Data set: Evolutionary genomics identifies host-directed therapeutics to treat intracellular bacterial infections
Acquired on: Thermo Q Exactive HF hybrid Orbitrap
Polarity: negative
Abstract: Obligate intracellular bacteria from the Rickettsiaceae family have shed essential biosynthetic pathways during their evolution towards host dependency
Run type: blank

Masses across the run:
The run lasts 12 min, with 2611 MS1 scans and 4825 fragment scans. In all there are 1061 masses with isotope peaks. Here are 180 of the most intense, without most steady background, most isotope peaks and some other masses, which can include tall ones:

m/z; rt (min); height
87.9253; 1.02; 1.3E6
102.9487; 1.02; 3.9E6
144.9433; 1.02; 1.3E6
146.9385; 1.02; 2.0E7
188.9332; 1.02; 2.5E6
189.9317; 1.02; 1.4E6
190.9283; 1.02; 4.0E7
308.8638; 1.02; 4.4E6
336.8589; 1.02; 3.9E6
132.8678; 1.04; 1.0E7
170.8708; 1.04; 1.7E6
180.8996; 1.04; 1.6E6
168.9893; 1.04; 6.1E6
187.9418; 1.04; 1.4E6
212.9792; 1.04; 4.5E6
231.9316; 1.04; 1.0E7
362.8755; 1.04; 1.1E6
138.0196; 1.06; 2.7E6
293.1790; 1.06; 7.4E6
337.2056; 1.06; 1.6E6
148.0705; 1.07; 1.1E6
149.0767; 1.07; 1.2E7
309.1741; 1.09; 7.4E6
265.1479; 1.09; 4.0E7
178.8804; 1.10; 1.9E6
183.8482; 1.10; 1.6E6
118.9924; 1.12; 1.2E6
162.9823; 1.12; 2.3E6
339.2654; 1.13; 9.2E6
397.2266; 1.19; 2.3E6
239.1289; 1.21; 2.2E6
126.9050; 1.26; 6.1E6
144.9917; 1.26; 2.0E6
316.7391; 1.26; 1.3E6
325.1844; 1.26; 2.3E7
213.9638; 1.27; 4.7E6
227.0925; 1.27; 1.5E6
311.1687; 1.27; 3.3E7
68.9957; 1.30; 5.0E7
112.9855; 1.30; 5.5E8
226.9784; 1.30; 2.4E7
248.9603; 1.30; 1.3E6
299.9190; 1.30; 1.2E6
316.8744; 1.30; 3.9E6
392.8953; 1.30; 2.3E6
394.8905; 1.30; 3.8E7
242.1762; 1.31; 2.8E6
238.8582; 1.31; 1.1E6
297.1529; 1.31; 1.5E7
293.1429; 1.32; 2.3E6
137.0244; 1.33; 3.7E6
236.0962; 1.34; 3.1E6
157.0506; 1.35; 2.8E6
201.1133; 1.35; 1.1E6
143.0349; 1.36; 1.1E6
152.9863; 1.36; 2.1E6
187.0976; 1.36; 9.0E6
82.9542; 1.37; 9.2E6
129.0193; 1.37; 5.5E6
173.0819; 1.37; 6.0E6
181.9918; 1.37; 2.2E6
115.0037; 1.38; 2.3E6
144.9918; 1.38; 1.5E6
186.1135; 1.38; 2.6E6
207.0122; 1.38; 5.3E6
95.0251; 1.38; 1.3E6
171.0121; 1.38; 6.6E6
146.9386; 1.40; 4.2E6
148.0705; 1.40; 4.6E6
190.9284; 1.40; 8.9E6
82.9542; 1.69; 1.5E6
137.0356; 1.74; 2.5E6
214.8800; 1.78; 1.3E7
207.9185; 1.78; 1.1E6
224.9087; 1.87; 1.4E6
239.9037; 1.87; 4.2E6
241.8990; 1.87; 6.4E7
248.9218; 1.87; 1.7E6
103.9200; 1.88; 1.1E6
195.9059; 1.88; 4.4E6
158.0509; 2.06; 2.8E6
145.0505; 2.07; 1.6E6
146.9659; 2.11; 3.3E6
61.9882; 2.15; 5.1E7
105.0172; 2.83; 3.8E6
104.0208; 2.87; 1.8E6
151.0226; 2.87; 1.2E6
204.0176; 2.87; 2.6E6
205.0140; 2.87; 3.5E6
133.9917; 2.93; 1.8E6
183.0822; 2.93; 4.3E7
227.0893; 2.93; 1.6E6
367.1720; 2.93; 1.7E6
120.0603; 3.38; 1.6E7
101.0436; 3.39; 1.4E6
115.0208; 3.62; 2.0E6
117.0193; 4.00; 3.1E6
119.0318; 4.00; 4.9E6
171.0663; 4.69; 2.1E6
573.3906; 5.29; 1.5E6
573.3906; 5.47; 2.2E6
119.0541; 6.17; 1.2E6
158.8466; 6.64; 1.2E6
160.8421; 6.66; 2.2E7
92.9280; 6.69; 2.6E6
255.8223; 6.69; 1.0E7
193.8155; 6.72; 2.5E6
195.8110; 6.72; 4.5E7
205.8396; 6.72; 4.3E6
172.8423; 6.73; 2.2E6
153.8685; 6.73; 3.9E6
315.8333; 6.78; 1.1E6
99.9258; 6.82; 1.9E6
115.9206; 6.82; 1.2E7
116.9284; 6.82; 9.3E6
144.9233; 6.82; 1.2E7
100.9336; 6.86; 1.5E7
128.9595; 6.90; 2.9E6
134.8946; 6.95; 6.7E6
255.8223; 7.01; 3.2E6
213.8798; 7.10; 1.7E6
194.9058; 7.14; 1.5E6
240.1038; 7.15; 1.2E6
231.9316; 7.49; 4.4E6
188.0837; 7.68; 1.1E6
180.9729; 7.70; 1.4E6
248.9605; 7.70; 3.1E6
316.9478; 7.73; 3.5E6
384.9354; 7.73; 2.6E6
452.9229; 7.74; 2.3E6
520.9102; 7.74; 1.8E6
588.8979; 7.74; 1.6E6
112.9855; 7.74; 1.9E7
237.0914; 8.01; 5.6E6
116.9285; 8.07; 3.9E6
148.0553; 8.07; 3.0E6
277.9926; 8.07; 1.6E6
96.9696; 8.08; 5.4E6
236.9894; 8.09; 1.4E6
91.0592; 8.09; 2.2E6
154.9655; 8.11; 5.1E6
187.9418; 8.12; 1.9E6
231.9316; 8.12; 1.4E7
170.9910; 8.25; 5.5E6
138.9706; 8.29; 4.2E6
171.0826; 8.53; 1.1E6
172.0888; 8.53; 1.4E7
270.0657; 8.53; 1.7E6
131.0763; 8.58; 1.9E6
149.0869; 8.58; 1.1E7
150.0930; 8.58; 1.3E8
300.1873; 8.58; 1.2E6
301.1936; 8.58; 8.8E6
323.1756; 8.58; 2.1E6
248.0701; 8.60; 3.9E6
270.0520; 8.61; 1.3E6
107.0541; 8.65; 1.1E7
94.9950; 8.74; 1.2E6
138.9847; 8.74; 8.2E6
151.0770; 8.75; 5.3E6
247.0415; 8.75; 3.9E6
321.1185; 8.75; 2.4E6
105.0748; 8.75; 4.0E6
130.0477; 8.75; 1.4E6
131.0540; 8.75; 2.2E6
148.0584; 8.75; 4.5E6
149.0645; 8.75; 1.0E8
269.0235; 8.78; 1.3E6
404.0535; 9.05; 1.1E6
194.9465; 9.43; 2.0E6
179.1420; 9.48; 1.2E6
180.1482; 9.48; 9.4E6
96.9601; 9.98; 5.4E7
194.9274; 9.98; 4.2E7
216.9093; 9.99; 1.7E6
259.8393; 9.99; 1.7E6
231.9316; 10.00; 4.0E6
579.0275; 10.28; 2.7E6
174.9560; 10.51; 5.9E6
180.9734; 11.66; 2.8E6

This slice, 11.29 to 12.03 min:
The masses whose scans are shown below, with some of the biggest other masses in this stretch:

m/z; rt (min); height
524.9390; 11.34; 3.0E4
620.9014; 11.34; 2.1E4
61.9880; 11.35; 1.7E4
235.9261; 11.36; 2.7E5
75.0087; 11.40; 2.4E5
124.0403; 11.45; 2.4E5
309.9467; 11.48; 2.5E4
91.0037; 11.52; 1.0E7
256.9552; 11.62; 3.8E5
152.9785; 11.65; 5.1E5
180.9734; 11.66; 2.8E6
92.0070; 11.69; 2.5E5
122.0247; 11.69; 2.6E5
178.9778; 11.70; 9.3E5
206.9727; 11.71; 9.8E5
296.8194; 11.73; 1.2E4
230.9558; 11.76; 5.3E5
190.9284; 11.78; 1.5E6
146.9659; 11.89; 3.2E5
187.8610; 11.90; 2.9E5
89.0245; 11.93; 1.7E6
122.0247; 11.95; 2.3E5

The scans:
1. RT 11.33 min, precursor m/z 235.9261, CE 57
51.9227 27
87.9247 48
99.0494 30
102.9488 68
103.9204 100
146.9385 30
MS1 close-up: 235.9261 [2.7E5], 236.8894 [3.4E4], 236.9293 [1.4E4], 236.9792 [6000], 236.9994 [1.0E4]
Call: Reads as inorganic or metal-containing ion.

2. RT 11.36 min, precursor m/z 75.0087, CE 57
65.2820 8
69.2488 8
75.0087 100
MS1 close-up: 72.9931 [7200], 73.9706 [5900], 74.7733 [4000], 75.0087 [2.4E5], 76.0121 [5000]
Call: Tentative composition C2H3O3-. May be an in-source fragment.

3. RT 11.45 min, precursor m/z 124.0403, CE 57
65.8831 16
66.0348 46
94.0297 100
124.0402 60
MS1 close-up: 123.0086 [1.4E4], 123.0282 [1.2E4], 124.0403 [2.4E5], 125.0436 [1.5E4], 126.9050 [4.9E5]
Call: Ion C6H6NO2-, likely [M-H]- of C6H7NO2; structure open.
Assigned peaks:
66.0348 = C4H4N- loss of C2H2O2
94.0297 = C5H4NO- loss of CH2O
124.0402 = precursor

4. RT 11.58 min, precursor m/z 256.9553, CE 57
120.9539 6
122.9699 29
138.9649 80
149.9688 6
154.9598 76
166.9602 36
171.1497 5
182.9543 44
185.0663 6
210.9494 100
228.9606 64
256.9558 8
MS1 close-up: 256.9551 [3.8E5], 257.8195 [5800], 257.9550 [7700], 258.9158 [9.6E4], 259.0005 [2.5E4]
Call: Reads as inorganic or metal-containing ion.

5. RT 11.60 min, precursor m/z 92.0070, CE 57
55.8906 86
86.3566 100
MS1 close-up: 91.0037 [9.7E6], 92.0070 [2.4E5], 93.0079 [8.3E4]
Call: Tentative composition C2H3O4-. What was isolated is the M+1 isotope of that ion.

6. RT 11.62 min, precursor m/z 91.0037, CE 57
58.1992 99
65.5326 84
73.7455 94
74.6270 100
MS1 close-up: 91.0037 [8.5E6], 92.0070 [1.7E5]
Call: Tentative composition C2H3O4-. A better scan would help confirm this. Some main peaks are unassigned, so the spectrum may be mixed.

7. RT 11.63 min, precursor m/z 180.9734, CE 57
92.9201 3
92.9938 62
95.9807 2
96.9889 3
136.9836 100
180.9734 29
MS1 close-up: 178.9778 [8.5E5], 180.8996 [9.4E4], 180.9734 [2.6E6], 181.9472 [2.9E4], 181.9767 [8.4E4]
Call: Reads as inorganic or metal-containing ion.

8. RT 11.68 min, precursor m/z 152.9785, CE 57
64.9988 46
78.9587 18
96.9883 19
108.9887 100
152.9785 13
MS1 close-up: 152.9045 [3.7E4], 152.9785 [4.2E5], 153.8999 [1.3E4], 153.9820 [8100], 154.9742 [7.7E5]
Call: Reads as inorganic or metal-containing ion. A better scan would help confirm this.

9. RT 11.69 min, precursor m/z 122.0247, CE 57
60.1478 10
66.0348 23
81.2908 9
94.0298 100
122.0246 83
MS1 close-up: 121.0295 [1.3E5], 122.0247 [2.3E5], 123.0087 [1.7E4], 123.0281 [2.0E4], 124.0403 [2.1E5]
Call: Ion C6H4NO2-, likely [M-H]- of C6H5NO2; structure open.
Assigned peaks:
66.0348 = C4H4N- loss of C2O2
94.0298 = C5H4NO- loss of CO
122.0246 = precursor
Structure candidates for C6H5NO2 [M-H]-, most likely first:
0.08 1H-pyrrole-2,5-dicarbaldehyde, O=Cc1ccc(C=O)[nH]1
0.05 1H-pyrrole-2,4-dicarbaldehyde, O=Cc1c[nH]c(C=O)c1
0.87 other

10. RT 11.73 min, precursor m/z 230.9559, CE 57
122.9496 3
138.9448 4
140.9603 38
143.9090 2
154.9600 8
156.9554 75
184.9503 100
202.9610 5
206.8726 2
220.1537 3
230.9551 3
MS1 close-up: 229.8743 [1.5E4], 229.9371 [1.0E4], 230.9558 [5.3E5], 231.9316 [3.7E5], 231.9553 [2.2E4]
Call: Reads as inorganic or metal-containing ion.

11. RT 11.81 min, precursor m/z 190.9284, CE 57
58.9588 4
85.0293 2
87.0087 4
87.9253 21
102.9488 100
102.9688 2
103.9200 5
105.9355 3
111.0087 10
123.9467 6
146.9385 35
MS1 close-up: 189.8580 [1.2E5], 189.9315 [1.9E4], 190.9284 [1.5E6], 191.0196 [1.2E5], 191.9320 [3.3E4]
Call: Reads as inorganic or metal-containing ion.

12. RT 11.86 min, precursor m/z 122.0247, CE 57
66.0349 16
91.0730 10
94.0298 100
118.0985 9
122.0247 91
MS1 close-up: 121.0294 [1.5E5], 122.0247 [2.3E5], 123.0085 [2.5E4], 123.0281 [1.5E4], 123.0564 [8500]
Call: Ion C6H4NO2-, likely [M-H]- of C6H5NO2; structure open.
Assigned peaks:
66.0349 = C4H4N- loss of C2O2
94.0298 = C5H4NO- loss of CO
122.0247 = precursor
Structure candidates for C6H5NO2 [M-H]-, most likely first:
0.07 1H-pyrrole-2,5-dicarbaldehyde, O=Cc1ccc(C=O)[nH]1
0.06 3-Hydroxyisonicotinaldehyde, O=Cc1ccncc1O
0.05 3-oxo-2H-pyridine-2-carbaldehyde, O=CC1N=CC=CC1=O
0.82 other

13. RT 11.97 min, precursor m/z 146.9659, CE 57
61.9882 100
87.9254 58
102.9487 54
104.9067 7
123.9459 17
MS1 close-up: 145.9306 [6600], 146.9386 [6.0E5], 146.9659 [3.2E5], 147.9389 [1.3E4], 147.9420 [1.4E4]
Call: Reads as inorganic or metal-containing ion. The spectrum may be mixed.

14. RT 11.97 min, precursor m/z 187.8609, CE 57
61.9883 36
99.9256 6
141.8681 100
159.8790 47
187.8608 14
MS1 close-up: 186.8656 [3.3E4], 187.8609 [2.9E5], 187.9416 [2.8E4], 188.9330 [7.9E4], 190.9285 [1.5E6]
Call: Reads as inorganic or metal-containing ion.

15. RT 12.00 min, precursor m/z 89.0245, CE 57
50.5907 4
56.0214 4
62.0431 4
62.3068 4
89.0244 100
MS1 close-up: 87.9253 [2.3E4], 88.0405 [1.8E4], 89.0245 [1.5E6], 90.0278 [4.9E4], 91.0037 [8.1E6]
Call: Composition C3H5O3-; not identified further. A better scan would help confirm this.

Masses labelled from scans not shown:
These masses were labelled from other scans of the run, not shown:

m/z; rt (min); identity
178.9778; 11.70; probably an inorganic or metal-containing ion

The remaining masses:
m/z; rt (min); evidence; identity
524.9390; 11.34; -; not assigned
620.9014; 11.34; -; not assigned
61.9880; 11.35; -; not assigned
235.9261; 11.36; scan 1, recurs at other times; probably an inorganic or metal-containing ion (perhaps background, or a peak's tail)
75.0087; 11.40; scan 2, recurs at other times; tentatively C2H3O3- (perhaps background, or a peak's tail)
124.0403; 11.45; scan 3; probably C6H7NO2 [M-H]-
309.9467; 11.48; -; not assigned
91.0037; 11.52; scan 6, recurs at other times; tentatively C2H3O4- (the spectrum may be mixed) (perhaps background, or a peak's tail)
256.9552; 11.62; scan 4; probably an inorganic or metal-containing ion
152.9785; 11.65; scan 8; probably an inorganic or metal-containing ion
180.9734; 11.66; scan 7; probably an inorganic or metal-containing ion
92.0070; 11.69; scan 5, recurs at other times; perhaps an isotope peak of C2H3O4- (perhaps background, or a peak's tail)
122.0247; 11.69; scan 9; probably C6H5NO2 [M-H]-
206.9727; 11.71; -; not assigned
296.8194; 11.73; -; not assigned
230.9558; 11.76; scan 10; probably an inorganic or metal-containing ion
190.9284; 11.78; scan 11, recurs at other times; probably an inorganic or metal-containing ion (perhaps background, or a peak's tail)
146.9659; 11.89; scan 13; probably an inorganic or metal-containing ion
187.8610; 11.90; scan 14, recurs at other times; probably an inorganic or metal-containing ion (perhaps background, or a peak's tail)
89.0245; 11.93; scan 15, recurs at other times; probably C3H5O3- (perhaps background, or a peak's tail)
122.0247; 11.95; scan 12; probably C6H5NO2 [M-H]-